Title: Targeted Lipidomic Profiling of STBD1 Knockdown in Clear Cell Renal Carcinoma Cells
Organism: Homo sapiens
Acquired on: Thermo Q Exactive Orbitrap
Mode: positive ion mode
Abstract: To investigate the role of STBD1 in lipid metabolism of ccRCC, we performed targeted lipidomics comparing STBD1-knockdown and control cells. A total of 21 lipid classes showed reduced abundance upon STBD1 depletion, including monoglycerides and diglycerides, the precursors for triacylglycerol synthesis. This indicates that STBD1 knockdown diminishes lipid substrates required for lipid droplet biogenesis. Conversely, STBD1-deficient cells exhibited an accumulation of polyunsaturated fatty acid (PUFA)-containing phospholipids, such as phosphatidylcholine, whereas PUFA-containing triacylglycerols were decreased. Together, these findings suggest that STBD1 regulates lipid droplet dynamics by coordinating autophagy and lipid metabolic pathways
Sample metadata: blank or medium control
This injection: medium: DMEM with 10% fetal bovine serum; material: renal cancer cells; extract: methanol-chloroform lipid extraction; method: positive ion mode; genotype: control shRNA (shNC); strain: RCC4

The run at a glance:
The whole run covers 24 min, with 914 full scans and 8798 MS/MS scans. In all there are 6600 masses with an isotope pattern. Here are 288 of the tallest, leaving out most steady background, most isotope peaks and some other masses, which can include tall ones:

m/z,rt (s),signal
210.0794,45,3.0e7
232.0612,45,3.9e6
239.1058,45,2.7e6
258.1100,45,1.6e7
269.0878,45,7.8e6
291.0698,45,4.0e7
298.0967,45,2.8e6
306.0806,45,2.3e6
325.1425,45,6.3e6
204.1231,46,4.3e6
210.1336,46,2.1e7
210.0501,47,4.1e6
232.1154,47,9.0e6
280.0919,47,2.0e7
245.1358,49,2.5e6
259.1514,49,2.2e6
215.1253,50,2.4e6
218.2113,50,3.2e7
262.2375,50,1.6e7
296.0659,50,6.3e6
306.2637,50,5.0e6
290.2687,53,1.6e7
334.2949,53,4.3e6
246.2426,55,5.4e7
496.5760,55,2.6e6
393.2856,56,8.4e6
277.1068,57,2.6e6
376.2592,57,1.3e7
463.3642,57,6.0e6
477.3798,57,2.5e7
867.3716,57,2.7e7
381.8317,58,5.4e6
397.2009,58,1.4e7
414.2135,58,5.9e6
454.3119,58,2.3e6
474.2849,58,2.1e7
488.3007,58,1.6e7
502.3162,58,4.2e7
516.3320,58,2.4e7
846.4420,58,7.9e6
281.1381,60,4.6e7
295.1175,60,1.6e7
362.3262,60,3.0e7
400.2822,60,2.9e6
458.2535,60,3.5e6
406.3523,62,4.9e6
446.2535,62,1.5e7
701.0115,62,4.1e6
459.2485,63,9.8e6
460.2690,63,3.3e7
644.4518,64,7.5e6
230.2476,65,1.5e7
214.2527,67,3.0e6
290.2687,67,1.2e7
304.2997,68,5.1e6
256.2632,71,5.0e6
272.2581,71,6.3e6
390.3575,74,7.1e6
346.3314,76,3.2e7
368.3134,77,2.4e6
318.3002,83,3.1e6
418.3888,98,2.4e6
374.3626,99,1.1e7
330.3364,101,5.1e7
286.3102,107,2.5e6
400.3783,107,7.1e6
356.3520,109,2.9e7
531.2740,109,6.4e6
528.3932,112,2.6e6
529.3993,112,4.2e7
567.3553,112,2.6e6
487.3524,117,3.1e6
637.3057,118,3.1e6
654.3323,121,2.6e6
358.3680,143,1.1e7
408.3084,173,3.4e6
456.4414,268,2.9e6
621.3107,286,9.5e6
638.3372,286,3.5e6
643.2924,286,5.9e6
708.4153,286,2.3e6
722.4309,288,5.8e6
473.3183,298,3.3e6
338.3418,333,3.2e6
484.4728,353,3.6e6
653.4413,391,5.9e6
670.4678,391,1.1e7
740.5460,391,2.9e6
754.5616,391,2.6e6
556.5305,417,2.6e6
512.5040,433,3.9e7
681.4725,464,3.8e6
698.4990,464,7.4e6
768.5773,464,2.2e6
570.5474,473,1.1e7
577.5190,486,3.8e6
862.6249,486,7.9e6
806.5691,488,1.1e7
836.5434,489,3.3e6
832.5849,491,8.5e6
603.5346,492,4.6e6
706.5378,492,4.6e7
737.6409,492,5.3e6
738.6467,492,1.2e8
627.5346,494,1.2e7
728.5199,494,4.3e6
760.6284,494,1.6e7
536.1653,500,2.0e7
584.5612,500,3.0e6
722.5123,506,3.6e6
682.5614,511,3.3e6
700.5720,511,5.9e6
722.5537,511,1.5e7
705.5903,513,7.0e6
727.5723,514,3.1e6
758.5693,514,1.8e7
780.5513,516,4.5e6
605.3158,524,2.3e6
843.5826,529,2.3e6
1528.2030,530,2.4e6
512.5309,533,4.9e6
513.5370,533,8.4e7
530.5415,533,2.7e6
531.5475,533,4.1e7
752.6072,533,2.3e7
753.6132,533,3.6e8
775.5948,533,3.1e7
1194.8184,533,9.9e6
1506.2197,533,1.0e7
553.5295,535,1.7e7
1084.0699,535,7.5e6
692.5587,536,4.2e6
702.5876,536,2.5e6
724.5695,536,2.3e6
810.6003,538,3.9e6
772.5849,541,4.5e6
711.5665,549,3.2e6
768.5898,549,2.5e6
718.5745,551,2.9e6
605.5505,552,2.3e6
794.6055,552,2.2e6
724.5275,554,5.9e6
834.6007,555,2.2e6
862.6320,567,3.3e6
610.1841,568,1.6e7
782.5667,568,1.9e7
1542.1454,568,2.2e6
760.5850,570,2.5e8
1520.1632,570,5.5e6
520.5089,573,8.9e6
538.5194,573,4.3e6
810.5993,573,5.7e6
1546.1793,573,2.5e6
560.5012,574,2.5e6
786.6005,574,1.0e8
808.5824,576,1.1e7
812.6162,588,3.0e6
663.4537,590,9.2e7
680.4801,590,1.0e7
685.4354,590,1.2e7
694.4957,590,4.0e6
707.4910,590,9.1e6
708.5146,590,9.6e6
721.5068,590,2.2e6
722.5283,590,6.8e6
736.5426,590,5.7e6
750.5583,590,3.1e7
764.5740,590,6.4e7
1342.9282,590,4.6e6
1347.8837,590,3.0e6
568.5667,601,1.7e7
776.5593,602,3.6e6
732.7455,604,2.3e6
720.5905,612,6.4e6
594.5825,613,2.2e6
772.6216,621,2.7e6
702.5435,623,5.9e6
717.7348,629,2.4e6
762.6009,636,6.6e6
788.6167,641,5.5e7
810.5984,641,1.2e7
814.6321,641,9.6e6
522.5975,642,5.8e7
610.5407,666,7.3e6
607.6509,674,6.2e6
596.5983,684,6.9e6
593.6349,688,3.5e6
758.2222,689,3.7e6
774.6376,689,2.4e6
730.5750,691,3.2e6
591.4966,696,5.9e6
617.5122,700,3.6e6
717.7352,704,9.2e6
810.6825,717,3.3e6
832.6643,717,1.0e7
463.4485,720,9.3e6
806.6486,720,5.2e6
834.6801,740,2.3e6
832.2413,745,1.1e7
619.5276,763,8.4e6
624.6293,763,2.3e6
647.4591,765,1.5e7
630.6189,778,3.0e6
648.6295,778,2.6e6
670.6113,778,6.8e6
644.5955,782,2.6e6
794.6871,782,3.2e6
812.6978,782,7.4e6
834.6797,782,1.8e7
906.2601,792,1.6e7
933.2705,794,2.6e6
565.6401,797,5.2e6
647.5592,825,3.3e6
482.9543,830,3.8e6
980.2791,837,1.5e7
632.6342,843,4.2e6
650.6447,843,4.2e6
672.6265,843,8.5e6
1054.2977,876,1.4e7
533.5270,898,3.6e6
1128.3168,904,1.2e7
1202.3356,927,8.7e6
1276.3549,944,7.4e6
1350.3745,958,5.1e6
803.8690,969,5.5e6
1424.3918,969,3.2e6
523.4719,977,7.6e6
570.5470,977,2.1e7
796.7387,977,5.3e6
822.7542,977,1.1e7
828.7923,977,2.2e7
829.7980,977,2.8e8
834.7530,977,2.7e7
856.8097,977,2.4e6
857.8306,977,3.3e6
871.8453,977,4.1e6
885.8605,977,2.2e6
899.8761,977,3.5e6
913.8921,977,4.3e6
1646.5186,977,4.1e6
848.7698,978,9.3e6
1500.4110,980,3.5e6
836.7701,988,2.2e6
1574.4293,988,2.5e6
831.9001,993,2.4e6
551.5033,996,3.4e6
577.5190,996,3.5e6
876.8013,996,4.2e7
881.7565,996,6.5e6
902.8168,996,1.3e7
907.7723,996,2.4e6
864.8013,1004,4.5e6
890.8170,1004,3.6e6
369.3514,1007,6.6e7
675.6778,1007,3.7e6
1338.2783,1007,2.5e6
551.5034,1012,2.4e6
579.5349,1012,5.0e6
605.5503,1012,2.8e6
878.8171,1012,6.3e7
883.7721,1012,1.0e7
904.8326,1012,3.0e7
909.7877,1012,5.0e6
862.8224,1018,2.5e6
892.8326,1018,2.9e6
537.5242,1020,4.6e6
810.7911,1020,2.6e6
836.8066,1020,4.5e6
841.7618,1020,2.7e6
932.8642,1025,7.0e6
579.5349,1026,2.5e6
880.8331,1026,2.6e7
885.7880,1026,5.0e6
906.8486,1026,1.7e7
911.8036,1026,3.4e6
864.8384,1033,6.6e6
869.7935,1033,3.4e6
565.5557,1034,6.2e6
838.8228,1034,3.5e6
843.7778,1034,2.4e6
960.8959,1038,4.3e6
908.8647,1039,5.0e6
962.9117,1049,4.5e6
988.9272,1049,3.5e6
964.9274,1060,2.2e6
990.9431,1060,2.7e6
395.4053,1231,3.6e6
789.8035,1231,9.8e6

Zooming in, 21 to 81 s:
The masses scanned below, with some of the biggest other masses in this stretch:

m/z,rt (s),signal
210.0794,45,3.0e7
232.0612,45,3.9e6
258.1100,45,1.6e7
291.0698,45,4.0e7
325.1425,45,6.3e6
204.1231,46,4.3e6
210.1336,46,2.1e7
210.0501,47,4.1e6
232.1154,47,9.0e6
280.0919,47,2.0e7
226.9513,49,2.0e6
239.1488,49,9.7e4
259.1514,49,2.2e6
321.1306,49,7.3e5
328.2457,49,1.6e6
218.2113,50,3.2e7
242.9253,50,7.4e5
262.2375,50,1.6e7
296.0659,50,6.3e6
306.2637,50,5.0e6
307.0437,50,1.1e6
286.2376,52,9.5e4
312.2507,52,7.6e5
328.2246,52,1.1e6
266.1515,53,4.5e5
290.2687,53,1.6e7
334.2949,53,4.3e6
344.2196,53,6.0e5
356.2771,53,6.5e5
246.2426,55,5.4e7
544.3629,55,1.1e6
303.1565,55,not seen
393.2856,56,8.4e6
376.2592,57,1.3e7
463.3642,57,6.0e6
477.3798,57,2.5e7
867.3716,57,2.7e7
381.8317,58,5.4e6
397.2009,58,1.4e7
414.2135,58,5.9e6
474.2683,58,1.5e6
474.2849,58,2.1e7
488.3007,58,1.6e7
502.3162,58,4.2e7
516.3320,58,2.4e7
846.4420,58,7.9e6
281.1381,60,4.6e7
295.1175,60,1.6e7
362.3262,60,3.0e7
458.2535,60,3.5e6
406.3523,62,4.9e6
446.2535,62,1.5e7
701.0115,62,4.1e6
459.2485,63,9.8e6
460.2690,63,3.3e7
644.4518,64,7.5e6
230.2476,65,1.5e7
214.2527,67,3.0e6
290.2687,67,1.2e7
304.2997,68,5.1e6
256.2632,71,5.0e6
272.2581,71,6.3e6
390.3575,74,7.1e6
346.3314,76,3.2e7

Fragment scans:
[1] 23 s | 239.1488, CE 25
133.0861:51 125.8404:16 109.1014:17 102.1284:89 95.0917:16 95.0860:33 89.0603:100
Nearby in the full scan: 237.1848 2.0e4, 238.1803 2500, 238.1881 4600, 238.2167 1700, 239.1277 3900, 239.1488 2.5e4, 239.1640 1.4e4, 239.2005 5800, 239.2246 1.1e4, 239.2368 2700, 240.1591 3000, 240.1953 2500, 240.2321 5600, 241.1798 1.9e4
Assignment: Tentatively pentaethylene glycol, OCCOCCOCCOCCOCCO (C10H22O6, [M+H]+). Estimated probability 0.51. The spectrum may be mixed.
Possible structures for C10H22O6 [M+H]+ (probability):
  0.51 pentaethylene glycol, OCCOCCOCCOCCOCCO
  0.49 other

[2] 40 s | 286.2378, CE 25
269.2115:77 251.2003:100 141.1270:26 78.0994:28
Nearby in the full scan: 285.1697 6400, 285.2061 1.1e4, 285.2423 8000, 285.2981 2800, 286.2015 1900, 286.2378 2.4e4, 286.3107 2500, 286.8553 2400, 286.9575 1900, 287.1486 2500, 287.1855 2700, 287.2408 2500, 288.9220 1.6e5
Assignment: Neutral losses: NH3 to 269.2115. Ion formula C16H32NO3+; adduct and structure open. This scan alone may not settle the call.

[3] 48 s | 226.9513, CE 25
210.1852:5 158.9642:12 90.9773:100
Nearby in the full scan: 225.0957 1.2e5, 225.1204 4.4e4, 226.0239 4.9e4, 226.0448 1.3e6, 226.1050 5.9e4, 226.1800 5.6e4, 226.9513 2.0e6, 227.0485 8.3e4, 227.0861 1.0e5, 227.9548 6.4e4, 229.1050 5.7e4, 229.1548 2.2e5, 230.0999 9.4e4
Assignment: Reads as salt cluster ion. Estimated probability 0.97.

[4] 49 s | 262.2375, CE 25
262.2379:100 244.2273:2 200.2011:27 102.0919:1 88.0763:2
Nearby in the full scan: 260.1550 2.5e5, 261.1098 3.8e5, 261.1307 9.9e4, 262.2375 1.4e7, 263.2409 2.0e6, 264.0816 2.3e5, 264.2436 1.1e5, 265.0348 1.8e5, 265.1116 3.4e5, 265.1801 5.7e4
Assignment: Tentatively 2-[2-(2-hydroxyethoxy)ethyl-octylamino]ethanol, CCCCCCCCN(CCO)CCOCCO (C14H31NO3, [M+H]+). Estimated probability 0.69.
Possible structures for C14H31NO3 [M+H]+ (probability):
  0.69 2-[2-(2-hydroxyethoxy)ethyl-octylamino]ethanol, CCCCCCCCN(CCO)CCOCCO
  0.31 other

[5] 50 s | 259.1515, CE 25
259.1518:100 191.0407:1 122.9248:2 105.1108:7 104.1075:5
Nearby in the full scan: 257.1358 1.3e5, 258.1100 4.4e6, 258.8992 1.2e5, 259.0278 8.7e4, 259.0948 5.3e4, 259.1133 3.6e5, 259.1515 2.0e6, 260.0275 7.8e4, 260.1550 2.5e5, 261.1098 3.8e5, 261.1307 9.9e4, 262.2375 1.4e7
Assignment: Ion formula C11H24NaO5+; adduct and structure open. Another ion of the same compound would help confirm this.

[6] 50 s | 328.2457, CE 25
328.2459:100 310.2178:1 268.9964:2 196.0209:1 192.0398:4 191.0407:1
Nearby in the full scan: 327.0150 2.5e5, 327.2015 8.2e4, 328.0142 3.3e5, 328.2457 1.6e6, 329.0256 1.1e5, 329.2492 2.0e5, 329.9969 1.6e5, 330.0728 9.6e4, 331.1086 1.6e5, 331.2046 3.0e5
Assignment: Tentative composition C16H35NNaO4+. Another ion of the same compound would help confirm this.

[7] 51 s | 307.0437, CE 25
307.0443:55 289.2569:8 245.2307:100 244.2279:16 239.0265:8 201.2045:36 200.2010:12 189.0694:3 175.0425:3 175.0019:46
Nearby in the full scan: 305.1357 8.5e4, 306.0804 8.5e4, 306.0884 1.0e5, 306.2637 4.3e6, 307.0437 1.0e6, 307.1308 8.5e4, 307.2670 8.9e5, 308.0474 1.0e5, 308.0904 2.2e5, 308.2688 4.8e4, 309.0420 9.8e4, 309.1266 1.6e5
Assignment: Neutral losses: C5H8O4 to 175.0019. Tentative composition C10H12KN4O5+. Another ion of the same compound would help confirm this. The spectrum may be mixed.

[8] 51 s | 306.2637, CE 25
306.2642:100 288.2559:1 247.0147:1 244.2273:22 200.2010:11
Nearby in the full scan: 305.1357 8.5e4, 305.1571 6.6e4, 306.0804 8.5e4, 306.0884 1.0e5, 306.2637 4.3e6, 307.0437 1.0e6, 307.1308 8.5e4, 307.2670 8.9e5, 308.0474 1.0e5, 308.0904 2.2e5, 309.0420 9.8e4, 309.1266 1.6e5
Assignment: Tentatively 2-[2-[2-(2-hydroxyethoxy)ethyl-octylamino]ethoxy]ethanol, CCCCCCCCN(CCOCCO)CCOCCO (C16H35NO4, [M+H]+). Estimated probability 0.67.
Possible structures for C16H35NO4 [M+H]+ (probability):
  0.67 2-[2-[2-(2-hydroxyethoxy)ethyl-octylamino]ethoxy]ethanol, CCCCCCCCN(CCOCCO)CCOCCO
  0.33 other

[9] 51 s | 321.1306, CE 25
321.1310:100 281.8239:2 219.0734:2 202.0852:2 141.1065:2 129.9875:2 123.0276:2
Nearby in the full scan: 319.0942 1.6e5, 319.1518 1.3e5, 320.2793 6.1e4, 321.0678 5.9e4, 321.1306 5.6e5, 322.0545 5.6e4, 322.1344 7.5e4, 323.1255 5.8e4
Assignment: Tentative composition C12H26KO7+. Another ion of the same compound would help confirm this.

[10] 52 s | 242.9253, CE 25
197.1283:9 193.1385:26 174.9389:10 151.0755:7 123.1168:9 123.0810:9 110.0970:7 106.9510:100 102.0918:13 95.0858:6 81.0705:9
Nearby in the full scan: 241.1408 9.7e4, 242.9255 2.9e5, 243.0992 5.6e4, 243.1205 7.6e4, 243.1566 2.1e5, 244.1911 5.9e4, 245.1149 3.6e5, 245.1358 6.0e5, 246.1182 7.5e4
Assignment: Likely salt cluster ion: C3H3O6Na3K+. This scan alone may not settle the call. Estimated probability 0.95. The spectrum may be mixed.

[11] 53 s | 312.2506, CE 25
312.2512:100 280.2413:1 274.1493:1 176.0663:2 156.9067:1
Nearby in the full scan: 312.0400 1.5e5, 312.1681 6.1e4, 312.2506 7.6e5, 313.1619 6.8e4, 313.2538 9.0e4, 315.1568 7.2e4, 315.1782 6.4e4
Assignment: Ion formula C16H35NNaO3+; adduct and structure open. Another ion of the same compound would help confirm this.

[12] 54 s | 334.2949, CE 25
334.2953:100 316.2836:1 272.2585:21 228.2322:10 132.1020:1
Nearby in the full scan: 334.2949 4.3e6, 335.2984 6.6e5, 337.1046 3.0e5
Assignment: Ion formula C18H40NO4+; adduct and structure open.

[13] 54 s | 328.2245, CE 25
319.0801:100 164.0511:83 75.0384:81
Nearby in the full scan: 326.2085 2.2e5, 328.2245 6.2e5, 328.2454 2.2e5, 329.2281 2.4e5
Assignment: Appears at about the same time as scan 11, and the two masses fit one molecule, C16H35NO3, as [M+Na]+ there and [M+K]+ here. The ion is then C16H35KNO3+.

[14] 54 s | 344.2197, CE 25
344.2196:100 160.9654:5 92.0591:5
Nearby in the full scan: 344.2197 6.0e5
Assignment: Tentative composition C16H35KNO4+. Another ion of the same compound would help confirm this.

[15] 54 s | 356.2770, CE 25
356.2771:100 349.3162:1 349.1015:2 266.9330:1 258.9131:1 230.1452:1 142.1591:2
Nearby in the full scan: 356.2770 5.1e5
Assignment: Ion formula C18H39NNaO4+; adduct and structure open. Another ion of the same compound would help confirm this.

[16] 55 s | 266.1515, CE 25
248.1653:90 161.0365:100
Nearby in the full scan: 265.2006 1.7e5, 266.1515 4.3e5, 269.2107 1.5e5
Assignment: Tentative composition C13H25KNO2+. Another ion of the same compound would help confirm this.

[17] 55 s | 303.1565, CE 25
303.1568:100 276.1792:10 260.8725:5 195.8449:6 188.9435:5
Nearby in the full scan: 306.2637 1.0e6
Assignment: Tentative composition C16H24NaO4+.

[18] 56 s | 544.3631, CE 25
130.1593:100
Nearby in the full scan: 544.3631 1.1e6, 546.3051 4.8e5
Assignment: Tentative composition C32H50NO6+. Estimated probability 0.56. Likely class: Cinnamic acids and derivatives.

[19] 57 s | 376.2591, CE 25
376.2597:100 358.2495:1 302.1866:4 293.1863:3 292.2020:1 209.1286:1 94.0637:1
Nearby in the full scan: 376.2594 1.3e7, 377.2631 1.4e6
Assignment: Neutral losses: H2O to 358.2495. Ion formula C21H34N3O3+; adduct and structure open. Estimated probability 0.93.

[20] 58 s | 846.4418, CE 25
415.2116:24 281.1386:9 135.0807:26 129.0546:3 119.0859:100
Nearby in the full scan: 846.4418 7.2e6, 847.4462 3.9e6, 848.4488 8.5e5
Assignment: Small ions: 135.0807 C9H11O+, 119.0859 C9H11+. No confident formula. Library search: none.

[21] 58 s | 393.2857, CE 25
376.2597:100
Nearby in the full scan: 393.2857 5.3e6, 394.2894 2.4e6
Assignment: Elutes with scan 19, and together they fit one molecule, C21H33N3O3, as [M+H]+ there and [M+NH4]+ here. So this ion is probably C21H37N4O3+.

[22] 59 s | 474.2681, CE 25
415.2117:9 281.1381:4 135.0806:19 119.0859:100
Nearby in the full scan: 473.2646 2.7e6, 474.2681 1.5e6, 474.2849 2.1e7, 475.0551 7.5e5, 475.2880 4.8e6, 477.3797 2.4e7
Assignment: Small ions: 135.0806 C9H11O+, 119.0859 C9H11+. Tentative formulas, best first: C27H40NO4S+, score 0.42. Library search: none. The spectrum may be mixed.

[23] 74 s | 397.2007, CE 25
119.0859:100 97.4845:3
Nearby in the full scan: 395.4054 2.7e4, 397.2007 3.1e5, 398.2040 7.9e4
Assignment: Ion formula C24H29O5+; adduct and structure open. Estimated probability 0.96.
Possible structures for C24H30O6 [M+H-H2O]+ (probability):
  0.21 Dimethyldibenzylidene sorbitol, Cc1ccc(C2OC3COC(c4ccc(C)c(C)c4)OC3C(C(O)CO)O2)cc1C
  0.07 Cc1ccc(C)c(C2OC3COC(c4cc(C)ccc4C)OC3C(C(O)CO)O2)c1
  0.72 other

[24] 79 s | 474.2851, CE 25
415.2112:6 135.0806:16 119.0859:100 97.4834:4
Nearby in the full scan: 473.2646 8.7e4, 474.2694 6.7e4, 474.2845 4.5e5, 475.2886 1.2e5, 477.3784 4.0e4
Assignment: Ion formula C27H40NO6+; adduct and structure open. Estimated probability 0.91.

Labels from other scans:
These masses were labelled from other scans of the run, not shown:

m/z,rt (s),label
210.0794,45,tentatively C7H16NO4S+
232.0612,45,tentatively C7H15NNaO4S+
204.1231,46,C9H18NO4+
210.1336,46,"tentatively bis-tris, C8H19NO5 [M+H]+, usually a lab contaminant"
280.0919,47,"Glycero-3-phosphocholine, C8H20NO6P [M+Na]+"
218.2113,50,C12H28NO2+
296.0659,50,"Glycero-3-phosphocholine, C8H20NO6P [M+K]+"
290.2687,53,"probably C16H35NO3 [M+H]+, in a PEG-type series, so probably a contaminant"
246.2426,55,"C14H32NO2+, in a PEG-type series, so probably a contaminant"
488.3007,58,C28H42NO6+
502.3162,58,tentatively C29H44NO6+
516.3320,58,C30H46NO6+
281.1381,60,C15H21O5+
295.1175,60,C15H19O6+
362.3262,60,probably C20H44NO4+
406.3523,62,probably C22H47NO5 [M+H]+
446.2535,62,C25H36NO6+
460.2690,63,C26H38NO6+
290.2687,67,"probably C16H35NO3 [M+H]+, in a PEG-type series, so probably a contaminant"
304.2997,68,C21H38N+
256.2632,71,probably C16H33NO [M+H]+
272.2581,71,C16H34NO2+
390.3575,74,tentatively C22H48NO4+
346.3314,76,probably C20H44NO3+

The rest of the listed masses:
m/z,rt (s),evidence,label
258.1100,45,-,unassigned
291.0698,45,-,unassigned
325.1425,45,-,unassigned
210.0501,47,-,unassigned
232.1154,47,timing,"probably [M+Na]+ of the molecule that gives 210.1336 (tentatively bis-tris), usually a lab contaminant"
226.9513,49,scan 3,probably a salt cluster ion
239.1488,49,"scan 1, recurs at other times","tentatively pentaethylene glycol, C10H22O6 [M+H]+ (the spectrum may be mixed), usually a lab contaminant (perhaps background, or a peak's tail)"
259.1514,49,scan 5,probably C11H24NaO5+
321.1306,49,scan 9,tentatively C12H26KO7+
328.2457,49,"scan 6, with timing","probably [M+Na]+ of the molecule that gives 306.2637 (C16H35NO4), usually a lab contaminant"
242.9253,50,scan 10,probably a salt cluster ion
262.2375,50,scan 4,"tentatively 2-[2-(2-hydroxyethoxy)ethyl-octylamino]ethanol, C14H31NO3 [M+H]+, usually a lab contaminant"
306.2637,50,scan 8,"tentatively 2-[2-[2-(2-hydroxyethoxy)ethyl-octylamino]ethoxy]ethanol, C16H35NO4 [M+H]+, usually a lab contaminant"
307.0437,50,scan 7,tentatively C10H12KN4O5+ (the spectrum may be mixed)
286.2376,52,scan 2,probably C16H32NO3+
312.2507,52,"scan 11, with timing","probably [M+Na]+ of the molecule that gives 290.2687 (C16H35NO3), in a PEG-type series, so probably a contaminant"
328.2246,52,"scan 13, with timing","probably [M+K]+ of the molecule that gives 290.2687 (C16H35NO3), in a PEG-type series, so probably a contaminant"
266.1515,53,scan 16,tentatively C13H25KNO2+
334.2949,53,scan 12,"probably C18H40NO4+, in a PEG-type series, so probably a contaminant"
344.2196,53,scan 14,tentatively C16H35KNO4+
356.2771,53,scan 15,probably C18H39NNaO4+
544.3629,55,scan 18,tentatively C32H50NO6+
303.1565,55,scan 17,"tentatively C16H24NaO4+ (not in the survey scan, so doubtful)"
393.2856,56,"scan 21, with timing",probably [M+NH4]+ of the molecule that gives 376.2592 (C21H33N3O3)
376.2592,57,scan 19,"C21H34N3O3+, which with 393.2856 and 414.2135 fits [M+H]+ of C21H33N3O3"
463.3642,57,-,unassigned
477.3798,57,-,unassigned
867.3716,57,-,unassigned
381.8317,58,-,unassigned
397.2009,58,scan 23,C24H29O5+
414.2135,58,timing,probably [M+K]+ of the molecule that gives 376.2592 (C21H33N3O3)
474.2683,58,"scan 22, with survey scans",probably an isotope peak of 473.2646
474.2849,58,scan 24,C27H40NO6+
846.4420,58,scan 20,unassigned
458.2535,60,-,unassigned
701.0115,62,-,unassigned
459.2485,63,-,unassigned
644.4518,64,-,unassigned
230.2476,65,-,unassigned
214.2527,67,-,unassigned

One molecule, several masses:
- At 46 s, 2 masses probably come from one molecule, tentatively bis-tris (C8H19NO5), usually a lab contaminant: 210.1336 [M+H]+ and 232.1154 [M+Na]+.
- At 50 s, 2 masses probably come from one molecule, tentatively 2-[2-[2-(2-hydroxyethoxy)ethyl-octylamino]ethoxy]ethanol (C16H35NO4), usually a lab contaminant: 306.2637 [M+H]+ and 328.2457 [M+Na]+.
- At 53 s, 3 masses probably come from one molecule, C16H35NO3, in a PEG-type series, so probably a contaminant: 290.2687 [M+H]+, 312.2507 [M+Na]+ and 328.2246 [M+K]+.
- At 57 s, 3 masses probably come from one molecule, C21H33N3O3: 376.2592 [M+H]+, 393.2856 [M+NH4]+ and 414.2135 [M+K]+.